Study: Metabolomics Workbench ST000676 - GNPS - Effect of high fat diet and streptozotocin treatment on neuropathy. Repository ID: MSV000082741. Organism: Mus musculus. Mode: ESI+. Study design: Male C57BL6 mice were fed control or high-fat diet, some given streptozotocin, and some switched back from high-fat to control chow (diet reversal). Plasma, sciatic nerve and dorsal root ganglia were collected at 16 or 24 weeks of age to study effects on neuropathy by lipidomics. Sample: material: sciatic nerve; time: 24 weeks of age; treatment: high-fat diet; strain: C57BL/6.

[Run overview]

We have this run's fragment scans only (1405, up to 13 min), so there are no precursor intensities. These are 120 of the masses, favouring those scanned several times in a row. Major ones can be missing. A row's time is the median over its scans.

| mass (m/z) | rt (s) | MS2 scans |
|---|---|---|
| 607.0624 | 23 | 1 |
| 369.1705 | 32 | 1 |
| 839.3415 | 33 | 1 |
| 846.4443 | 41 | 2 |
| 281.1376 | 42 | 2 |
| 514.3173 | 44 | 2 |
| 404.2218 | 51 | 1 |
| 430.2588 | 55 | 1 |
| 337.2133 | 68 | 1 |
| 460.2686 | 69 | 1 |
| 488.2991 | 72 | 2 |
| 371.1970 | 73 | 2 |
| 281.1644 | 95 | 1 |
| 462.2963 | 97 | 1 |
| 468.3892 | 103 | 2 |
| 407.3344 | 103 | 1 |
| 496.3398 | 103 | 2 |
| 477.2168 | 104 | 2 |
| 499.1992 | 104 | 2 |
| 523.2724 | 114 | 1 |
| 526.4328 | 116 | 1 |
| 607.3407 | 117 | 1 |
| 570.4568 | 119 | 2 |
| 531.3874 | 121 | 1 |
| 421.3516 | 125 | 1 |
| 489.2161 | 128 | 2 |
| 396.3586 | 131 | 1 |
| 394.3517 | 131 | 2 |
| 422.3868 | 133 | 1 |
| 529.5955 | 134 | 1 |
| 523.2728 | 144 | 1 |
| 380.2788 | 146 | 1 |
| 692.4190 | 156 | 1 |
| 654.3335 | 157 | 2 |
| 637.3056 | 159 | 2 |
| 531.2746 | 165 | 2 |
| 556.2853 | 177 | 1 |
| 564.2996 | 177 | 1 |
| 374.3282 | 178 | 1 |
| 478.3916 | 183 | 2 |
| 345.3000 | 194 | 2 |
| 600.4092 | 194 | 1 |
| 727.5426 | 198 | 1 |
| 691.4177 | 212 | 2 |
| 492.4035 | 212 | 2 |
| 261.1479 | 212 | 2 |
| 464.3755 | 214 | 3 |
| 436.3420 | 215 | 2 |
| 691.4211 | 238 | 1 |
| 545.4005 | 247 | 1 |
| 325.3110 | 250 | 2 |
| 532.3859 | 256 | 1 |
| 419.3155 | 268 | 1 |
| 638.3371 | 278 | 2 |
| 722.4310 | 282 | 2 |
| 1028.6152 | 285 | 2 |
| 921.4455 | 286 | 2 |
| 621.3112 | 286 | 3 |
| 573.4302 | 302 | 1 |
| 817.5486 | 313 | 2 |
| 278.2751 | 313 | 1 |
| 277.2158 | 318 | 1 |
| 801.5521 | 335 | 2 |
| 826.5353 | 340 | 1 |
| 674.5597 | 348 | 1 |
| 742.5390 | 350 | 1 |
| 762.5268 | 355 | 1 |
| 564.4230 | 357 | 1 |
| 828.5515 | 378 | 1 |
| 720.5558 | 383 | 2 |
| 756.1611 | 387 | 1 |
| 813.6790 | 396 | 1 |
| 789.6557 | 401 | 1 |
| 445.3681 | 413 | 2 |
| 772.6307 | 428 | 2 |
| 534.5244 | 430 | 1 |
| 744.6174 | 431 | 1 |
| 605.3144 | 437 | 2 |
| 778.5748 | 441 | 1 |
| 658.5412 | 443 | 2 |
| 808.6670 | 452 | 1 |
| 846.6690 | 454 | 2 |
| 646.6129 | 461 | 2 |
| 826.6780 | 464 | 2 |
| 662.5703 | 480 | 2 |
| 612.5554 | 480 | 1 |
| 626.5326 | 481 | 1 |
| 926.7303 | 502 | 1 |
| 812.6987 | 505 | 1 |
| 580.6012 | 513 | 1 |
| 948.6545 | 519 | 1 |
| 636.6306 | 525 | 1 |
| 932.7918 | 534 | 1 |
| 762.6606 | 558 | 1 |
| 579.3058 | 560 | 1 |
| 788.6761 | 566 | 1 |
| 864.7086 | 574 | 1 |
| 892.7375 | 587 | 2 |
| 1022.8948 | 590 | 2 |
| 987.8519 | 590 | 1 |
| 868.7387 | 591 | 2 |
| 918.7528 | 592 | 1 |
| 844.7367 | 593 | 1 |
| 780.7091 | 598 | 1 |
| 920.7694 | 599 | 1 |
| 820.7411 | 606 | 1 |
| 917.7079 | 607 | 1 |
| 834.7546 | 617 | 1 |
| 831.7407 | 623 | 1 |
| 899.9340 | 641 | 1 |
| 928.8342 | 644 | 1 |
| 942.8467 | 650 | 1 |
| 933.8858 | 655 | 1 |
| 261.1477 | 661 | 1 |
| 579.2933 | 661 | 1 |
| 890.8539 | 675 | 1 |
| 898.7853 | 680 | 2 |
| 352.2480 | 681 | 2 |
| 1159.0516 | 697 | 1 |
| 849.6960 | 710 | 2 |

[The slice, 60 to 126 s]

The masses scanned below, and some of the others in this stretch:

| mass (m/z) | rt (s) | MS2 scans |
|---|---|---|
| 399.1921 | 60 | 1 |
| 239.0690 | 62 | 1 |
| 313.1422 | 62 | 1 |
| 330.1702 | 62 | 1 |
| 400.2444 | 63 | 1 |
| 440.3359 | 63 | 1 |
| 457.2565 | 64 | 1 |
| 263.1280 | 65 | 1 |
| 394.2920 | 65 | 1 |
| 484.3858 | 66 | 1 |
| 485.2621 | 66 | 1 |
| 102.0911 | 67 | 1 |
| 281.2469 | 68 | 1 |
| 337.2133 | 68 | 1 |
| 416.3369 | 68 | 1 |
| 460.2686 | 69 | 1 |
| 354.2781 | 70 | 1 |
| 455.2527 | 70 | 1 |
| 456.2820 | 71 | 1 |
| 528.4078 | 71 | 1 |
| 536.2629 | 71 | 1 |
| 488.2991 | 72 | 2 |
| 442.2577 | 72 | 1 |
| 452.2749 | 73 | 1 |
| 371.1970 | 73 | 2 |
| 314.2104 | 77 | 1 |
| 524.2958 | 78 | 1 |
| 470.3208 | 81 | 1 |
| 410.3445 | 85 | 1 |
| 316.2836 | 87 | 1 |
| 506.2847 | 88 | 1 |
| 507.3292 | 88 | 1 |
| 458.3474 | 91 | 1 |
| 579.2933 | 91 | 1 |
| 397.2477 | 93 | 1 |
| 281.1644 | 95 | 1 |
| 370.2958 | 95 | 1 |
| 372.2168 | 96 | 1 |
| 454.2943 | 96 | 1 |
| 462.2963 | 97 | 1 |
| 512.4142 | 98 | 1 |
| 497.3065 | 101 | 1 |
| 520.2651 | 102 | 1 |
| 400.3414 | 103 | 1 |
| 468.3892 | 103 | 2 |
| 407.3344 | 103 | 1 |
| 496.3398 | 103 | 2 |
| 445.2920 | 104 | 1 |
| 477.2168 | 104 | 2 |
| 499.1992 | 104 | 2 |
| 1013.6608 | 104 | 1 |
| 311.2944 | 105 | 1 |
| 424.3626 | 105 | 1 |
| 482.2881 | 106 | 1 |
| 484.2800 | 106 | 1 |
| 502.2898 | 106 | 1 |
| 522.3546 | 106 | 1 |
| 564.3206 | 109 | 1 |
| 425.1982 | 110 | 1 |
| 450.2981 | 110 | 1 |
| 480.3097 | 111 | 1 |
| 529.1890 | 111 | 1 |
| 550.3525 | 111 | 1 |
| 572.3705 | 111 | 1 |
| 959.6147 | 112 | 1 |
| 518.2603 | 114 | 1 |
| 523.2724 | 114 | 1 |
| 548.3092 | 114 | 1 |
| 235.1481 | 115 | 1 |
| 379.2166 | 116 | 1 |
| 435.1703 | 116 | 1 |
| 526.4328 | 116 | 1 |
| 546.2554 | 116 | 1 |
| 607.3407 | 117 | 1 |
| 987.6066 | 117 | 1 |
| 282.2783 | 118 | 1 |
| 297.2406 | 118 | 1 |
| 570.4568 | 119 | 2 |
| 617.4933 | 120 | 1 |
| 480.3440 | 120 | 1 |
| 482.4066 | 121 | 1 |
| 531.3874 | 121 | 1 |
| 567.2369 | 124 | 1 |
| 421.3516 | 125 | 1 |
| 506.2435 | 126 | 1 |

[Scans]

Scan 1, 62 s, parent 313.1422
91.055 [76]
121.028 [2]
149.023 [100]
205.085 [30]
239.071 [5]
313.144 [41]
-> [M+H]+ of C19H20O4; probably Benzyl butyl phthalate, CCCCOC(=O)c1ccccc1C(=O)OCc1ccccc1 or a near isomer.
Chance of each structure for C19H20O4 [M+H]+: 0.45 Benzyl butyl phthalate, CCCCOC(=O)c1ccccc1C(=O)OCc1ccccc1 | 0.55 other
Peak formulas, by exact mass: 313.144 = C19H21O4+ (precursor) | 205.085 = C12H13O3+ | 149.023 = C8H5O3+ | 91.055 = C7H7+

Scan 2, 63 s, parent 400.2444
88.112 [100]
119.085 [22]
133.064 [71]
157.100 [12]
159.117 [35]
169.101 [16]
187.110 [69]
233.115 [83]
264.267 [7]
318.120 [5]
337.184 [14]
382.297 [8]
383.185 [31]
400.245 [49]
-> Small ions: 169.101 C13H13+, 159.117 C12H15+, 157.100 C12H13+, 119.085 C9H11+, 88.112 C5H14N+. No formula scored well. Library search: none.

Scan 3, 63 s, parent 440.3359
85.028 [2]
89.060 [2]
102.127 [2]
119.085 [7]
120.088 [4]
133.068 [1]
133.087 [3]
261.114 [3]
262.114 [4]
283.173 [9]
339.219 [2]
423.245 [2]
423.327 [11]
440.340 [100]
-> Small ions: 119.085 C9H11+, 102.127 C6H16N+, 89.060 C4H9O2+, 85.028 C4H5O2+. Often a marker: 89.060 (polyethylene glycol unit); isomers are possible. No formula scored well. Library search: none.

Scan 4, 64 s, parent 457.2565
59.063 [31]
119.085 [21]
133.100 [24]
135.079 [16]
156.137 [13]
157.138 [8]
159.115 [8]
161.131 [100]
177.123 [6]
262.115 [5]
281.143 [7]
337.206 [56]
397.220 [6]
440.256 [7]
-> Small ions: 161.131 C12H17+, 159.115 C12H15+, 133.100 C10H13+, 119.085 C9H11+. No formula scored well. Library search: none.

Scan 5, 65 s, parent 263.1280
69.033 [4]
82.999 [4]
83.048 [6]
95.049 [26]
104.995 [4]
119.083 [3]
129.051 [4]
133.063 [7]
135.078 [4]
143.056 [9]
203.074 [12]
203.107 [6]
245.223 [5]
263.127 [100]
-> Ion formula C15H19O4+; adduct and structure open.

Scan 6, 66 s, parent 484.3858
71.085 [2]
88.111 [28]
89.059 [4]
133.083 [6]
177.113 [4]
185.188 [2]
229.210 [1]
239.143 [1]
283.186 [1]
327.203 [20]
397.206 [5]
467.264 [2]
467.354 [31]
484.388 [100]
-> Small ions: 89.059 C4H9O2+, 88.111 C5H14N+, 71.085 C5H11+. No formula scored well. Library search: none.

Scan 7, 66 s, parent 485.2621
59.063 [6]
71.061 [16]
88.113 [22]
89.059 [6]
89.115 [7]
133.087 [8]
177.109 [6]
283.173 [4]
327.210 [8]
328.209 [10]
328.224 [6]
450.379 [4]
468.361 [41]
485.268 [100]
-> Small ions: 89.059 C4H9O2+, 88.113 C5H14N+, 71.061 C3H7N2+. No formula scored well. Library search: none.

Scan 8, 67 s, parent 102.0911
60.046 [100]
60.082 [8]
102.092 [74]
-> Best ion formula, uncertain: C5H12NO+.

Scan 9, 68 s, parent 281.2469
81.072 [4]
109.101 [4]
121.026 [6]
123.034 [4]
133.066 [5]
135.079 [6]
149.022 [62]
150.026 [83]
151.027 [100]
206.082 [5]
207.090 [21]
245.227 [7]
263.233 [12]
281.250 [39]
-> Best ion formula, uncertain: C18H33O2+. Another ion of the same compound would help confirm this. Some main peaks are unassigned, so the spectrum may be mixed.

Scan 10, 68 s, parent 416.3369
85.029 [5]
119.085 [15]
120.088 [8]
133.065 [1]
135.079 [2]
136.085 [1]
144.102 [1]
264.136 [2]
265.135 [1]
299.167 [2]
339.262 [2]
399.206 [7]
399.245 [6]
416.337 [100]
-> Ion formula C23H46NO5+; adduct and structure open.

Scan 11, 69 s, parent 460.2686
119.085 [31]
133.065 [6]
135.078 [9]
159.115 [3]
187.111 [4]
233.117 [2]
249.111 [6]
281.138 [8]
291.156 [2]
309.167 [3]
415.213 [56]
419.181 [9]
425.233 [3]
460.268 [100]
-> Best ion formula, uncertain: C26H38NO6+. This scan alone may not settle the call.

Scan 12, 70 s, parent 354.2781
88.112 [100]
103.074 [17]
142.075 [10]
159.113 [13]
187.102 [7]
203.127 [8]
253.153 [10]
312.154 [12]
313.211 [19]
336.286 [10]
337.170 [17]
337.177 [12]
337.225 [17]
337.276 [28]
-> Small ions: 88.112 C5H14N+. No formula scored well. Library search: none.

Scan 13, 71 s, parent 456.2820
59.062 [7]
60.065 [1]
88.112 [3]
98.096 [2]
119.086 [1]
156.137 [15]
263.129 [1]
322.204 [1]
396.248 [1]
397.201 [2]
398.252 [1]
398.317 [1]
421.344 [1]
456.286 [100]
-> Small ions: 98.096 C6H12N+, 88.112 C5H14N+. No formula scored well. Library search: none.

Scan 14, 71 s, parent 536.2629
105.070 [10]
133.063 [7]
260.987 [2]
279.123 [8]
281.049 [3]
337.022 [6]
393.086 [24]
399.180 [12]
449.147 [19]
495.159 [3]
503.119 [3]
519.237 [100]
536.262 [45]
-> Precursor loses NH3 to 519.237. Small ions: 105.070 C8H9+. Ranked ion formulas (unconfirmed): C26H43NNaO7S+ 0.15. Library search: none.

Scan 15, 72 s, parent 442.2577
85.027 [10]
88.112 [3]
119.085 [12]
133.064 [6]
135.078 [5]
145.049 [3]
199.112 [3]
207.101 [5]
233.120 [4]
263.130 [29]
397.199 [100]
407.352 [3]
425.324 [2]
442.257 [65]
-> Precursor loses C2H7N to 397.199. Ranked ion formulas (unconfirmed): C26H36NO5+ 0.71. Assuming C26H36NO5+: fragments: 397.199 C24H29O5+, 207.101 C12H15O3+, 133.064 C9H9O+, 119.085 C9H11+, 85.027 C4H5O2+. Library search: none.

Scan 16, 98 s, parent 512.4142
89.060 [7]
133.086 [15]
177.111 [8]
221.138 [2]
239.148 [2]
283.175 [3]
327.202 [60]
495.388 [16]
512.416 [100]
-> C26H58NO8+; most likely C26H54O8 as [M+NH4]+. No structure assigned.
Chance of each structure for C26H54O8 [M+NH4]+: 0.18 Dodecylheptaglycol, CCCCCCCCCCCCOCCOCCOCCOCCOCCOCCOCCO | 0.07 CCCCCCCCCCC(C)OCCOCCOCCOCCOCCOCCOCCO (in silico) | 0.06 CCCCCCCC(CCCC)OCCOCCOCCOCCOCCOCCOCCO | 0.69 other
Peak formulas, by exact mass: 512.416 = C26H58NO8+ (precursor) | 495.388 = C26H55O8+ | 327.202 = C14H31O8+ | 283.175 = C12H27O7+ | 221.138 = C10H21O5+ | 177.111 = C8H17O4+ | 133.086 = C6H13O3+ | 89.060 = C4H9O2+

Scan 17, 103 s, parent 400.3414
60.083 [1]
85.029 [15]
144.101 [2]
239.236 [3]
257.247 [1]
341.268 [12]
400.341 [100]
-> Ion formula C23H46NO4+; adduct and structure open. Likely class: Fatty Acyls.
Peak formulas, by exact mass: 400.341 = C23H46NO4+ (precursor) | 341.268 = C20H37O4+ | 239.236 = C16H31O+ | 144.101 = C7H14NO2+

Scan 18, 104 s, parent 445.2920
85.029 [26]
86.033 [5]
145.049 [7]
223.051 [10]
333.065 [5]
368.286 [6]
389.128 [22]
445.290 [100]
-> Best ion formula, uncertain: C22H46KO6+. Another ion of the same compound would help confirm this.

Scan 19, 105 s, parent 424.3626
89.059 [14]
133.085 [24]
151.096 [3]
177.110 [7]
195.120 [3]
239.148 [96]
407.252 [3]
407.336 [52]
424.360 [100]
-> [M+NH4]+ of C22H46O6; probably Laureth-5, CCCCCCCCCCCCOCCOCCOCCOCCOCCO or a near isomer. Likely class: Organooxygen compounds.
Peak formulas, by exact mass: 424.360 = C22H50NO6+ (precursor) | 407.336 = C22H47O6+ | 239.148 = C10H23O6+

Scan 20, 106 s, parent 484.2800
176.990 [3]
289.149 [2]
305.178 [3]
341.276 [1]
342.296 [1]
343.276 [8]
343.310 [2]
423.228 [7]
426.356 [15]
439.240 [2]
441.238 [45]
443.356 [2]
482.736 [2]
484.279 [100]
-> Ion formula C23H44NNaO6P+; adduct and structure open. Another ion of the same compound would help confirm this.
Peak formulas, by exact mass: 484.279 = C23H44NNaO6P+ (precursor) | 441.238 = C21H39NaO6P+ | 423.228 = C21H37NaO5P+

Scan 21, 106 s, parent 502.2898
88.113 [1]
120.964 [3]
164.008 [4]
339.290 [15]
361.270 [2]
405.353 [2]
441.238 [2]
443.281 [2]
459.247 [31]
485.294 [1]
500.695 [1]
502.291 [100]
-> [M+Na]+ of C23H46NO7P. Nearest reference: LPE 18:1; the fit is partial. Double-bond position and branching are not determined.
Peak formulas, by exact mass: 502.291 = C23H46NNaO7P+ (precursor) | 459.247 = C21H41NaO7P+ | 441.238 = C21H39NaO6P+ | 361.270 = C21H38NaO3+ | 339.290 = C21H39O3+ | 164.008 = C2H8NNaO4P+

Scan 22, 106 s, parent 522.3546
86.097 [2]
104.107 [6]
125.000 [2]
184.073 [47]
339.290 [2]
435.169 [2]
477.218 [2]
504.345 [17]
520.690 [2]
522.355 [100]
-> Level 3: LPC 18:1 | C26H52NO7P | [M+H]+.
Peak formulas, by exact mass: 522.355 = C26H53NO7P+ (precursor) | 504.345 = C26H51NO6P+ | 184.073 = C5H15NO4P+ | 125.000 = C2H6O4P+ | 104.107 = C5H14NO+

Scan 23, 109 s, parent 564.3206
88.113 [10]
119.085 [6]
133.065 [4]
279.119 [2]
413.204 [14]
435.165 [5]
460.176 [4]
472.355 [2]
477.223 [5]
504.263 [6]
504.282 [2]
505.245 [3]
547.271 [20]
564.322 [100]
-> Precursor loses C3H9N to 505.245. Small ions: 119.085 C9H11+, 88.113 C5H14N+. No formula scored well. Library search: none.

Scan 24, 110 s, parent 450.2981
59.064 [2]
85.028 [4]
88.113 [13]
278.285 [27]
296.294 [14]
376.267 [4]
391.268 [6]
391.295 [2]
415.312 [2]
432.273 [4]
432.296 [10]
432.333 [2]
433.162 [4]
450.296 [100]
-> Best ion formula, uncertain: C22H45NO6P+. This scan alone may not settle the call.
Peak formulas, by exact mass: 450.296 = C22H45NO6P+ (precursor) | 391.295 = C21H44O4P+ | 296.294 = C19H38NO+ | 278.285 = C19H36N+ | 85.028 = C4H5O2+

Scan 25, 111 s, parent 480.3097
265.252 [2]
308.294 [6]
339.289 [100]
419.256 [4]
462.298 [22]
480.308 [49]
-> Elutes with scan 21, and the two masses fit one molecule, C23H46NO7P, as [M+Na]+ there and [M+H]+ here. [M+H]+ of LPE 18:1, C23H46NO7P (rule-based lipid annotation).
Peak formulas, by exact mass: 480.308 = C23H47NO7P+ (precursor) | 462.298 = C23H45NO6P+ | 419.256 = C21H40O6P+ | 339.289 = C21H39O3+ | 308.294 = C20H38NO+

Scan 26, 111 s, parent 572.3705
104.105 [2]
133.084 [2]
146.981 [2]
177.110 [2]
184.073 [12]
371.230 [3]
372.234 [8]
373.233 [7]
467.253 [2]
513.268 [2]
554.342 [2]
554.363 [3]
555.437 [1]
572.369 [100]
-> Best ion formula, uncertain: C30H55NO7P+. This scan alone may not settle the call.

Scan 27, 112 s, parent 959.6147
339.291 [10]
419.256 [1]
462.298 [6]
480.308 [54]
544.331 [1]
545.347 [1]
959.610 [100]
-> Elutes with scan 25, and the two masses fit one molecule, C23H46NO7P, as [M+H]+ there and [2M+H]+ here. The ion is then C46H93N2O14P2+.

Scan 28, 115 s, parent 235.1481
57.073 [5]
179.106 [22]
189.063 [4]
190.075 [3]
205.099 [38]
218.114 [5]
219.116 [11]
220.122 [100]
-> Best ion formula, uncertain: C18H19+. May be an in-source fragment.

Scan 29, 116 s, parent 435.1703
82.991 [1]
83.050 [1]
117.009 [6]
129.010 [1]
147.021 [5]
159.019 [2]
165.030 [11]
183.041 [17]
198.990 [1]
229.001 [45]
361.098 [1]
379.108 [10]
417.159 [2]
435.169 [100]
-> C19H33O7P2+; most likely C19H32O7P2 as [M+H]+. No structure assigned.
Chance of each structure for C19H32O7P2 [M+H]+: 0.20 CC(C)(C)c1ccc(OP2OCC(CO)(COP(O)O)CO2)c(C(C)(C)C)c1 (in silico) | 0.80 other
Peak formulas, by exact mass: 435.169 = C19H33O7P2+ (precursor) | 417.159 = C19H31O6P2+ | 229.001 = C5H11O6P2+ | 165.030 = C5H10O4P+ | 147.021 = C5H8O3P+

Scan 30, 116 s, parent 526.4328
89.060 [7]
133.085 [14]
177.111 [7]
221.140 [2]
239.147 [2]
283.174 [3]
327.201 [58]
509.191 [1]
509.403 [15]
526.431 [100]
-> C27H60NO8+; most likely C27H56O8 as [M+NH4]+. No structure assigned.
Peak formulas, by exact mass: 526.431 = C27H60NO8+ (precursor) | 509.403 = C27H57O8+ | 327.201 = C14H31O8+ | 283.174 = C12H27O7+

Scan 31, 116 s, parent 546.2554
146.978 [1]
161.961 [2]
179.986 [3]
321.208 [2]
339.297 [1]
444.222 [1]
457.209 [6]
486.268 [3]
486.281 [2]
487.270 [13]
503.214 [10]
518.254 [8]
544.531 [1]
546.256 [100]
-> No formula scored well. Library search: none.

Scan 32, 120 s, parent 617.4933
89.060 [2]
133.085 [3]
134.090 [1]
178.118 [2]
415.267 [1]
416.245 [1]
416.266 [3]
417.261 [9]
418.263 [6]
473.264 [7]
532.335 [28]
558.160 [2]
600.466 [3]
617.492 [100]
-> Precursor loses NH3 to 600.466. Small ions: 89.060 C4H9O2+. No formula scored well. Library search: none.

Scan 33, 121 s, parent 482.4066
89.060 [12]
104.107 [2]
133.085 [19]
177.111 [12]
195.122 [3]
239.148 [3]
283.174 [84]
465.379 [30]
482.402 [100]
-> C25H56NO7+; most likely C25H52O7 as [M+NH4]+. No structure assigned.
Chance of each structure for C25H52O7 [M+NH4]+: 0.22 CCCCCCCCCCCCCOCCOCCOCCOCCOCCOCCO | 0.10 CCCCCCCCCCCC(C)OCCOCCOCCOCCOCCOCCO (in silico) | 0.68 other
Peak formulas, by exact mass: 482.402 = C25H56NO7+ (precursor) | 465.379 = C25H53O7+ | 283.174 = C12H27O7+

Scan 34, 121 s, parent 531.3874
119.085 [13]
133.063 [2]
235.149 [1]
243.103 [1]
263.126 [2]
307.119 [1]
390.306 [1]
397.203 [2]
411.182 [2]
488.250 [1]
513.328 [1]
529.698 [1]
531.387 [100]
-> Appears at about the same time as scan 30, and together they fit one molecule, C27H56O8, as [M+NH4]+ there and [M+Na]+ here. The ion is then C27H56NaO8+.
Peak formulas, by exact mass: 531.387 = C27H56NaO8+ (precursor) | 119.085 = C9H11+

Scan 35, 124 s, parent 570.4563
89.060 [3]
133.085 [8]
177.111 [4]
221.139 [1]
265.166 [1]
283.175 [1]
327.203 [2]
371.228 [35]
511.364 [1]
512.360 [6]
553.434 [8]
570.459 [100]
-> C29H64NO9+; most likely C29H60O9 as [M+NH4]+. No structure assigned.
Chance of each structure for C29H60O9 [M+NH4]+: 0.23 CCCCCCCCCCCC(C)OCCOCCOCCOCCOCCOCCOCCOCCO | 0.06 CCCCCCCCCCCCCOCCOCCOCCOCCOCCOCCOCCOCCO | 0.03 CCCCCCC(CCCCCC)OCCOCCOCCOCCOCCOCCOCCOCCO (in silico) | 0.68 other
Peak formulas, by exact mass: 570.459 = C29H64NO9+ (precursor) | 371.228 = C16H35O9+ | 177.111 = C8H17O4+ | 133.085 = C6H13O3+ | 89.060 = C4H9O2+

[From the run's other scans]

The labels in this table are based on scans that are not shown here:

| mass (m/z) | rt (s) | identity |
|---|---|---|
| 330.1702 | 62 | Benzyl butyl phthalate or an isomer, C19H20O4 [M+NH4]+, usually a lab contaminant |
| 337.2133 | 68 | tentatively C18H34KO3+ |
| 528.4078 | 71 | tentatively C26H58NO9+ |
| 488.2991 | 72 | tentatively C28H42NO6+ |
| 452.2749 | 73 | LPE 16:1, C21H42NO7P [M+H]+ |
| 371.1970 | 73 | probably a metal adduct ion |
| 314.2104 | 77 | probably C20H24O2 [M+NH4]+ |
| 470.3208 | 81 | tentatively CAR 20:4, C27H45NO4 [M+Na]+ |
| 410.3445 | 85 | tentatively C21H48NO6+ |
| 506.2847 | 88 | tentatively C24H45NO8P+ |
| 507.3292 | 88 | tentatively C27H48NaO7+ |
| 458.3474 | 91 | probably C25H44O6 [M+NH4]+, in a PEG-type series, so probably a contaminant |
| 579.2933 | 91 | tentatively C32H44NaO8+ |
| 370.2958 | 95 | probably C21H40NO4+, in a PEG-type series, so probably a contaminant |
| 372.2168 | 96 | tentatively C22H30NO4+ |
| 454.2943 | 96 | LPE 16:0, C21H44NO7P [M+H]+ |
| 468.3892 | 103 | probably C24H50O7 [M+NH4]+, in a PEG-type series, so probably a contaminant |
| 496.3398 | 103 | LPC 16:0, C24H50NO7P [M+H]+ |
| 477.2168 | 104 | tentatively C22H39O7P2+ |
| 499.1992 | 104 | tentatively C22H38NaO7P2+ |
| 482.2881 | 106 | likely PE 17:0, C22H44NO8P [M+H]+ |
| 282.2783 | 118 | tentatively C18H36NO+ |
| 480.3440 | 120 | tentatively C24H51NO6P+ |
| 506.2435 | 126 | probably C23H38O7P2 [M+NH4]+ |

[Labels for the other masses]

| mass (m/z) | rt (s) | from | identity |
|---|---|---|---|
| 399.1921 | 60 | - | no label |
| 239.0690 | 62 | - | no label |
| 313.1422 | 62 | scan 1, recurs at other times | likely Benzyl butyl phthalate or an isomer, C19H20O4 [M+H]+, usually a lab contaminant (perhaps background, or a peak's tail) |
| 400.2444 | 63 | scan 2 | no label |
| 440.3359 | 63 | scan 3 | no label |
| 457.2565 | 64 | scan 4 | no label |
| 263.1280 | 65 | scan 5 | probably C15H19O4+ |
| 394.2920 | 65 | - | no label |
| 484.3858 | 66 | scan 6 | no label |
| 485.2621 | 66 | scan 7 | no label |
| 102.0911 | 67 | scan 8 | tentatively C5H12NO+ |
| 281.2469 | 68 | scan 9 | tentatively C18H33O2+ (the spectrum may be mixed) |
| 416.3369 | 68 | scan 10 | probably C23H46NO5+ |
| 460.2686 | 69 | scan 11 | tentatively C26H38NO6+ |
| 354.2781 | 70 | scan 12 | no label |
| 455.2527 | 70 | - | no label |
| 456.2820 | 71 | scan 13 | no label |
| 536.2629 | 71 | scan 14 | no label |
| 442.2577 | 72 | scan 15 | no label |
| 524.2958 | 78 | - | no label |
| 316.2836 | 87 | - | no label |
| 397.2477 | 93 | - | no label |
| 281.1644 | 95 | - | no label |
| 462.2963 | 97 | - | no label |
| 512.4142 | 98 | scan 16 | probably C26H54O8 [M+NH4]+, in a PEG-type series, so probably a contaminant |
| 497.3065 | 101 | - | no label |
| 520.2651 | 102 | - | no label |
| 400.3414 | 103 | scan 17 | C23H46NO4+ |
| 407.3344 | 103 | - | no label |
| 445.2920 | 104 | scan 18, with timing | probably [M+K]+ of the molecule that gives 424.3626 (likely Laureth-5 or an isomer), usually a lab contaminant |
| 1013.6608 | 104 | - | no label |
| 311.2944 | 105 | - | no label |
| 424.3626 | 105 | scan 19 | likely Laureth-5 or an isomer, C22H46O6 [M+NH4]+, usually a lab contaminant |
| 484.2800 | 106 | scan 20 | probably C23H44NNaO6P+ |
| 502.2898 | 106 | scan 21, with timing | probably [M+Na]+ of the molecule that gives 480.3097 (LPE 18:1) |
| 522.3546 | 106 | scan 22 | LPC 18:1, C26H52NO7P [M+H]+ |
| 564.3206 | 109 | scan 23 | no label |
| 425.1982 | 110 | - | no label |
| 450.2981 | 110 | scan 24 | tentatively C22H45NO6P+ |
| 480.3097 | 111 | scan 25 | LPE 18:1, C23H46NO7P [M+H]+ |
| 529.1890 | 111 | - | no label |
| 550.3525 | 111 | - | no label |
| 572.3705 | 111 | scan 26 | tentatively C30H55NO7P+ |
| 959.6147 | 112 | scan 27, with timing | probably [2M+H]+ of the molecule that gives 480.3097 (LPE 18:1) |
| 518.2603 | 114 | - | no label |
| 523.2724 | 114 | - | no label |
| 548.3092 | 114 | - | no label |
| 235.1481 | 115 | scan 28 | tentatively C18H19+ |
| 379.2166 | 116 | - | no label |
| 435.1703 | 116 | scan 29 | probably C19H32O7P2 [M+H]+ |
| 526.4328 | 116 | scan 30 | probably C27H56O8 [M+NH4]+ |
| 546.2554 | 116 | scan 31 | no label |
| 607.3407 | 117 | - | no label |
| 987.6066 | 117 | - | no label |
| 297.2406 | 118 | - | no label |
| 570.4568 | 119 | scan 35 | probably C29H60O9 [M+NH4]+ |
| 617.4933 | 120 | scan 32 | no label |
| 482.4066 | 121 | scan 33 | probably C25H52O7 [M+NH4]+ |
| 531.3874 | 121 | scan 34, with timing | probably [M+Na]+ of the molecule that gives 526.4328 (C27H56O8) |
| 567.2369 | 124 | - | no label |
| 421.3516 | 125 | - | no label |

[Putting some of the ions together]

- At 105 s, 2 masses probably come from one molecule, likely Laureth-5 or an isomer (C22H46O6), usually a lab contaminant: 424.3626 [M+NH4]+ and 445.2920 [M+K]+.
- At 111 s, 3 masses probably come from one molecule, LPE 18:1 (C23H46NO7P): 480.3097 [M+H]+, 502.2898 [M+Na]+ and 959.6147 [2M+H]+.
- At 116 s, 2 masses probably come from one molecule, C27H56O8: 526.4328 [M+NH4]+ and 531.3874 [M+Na]+.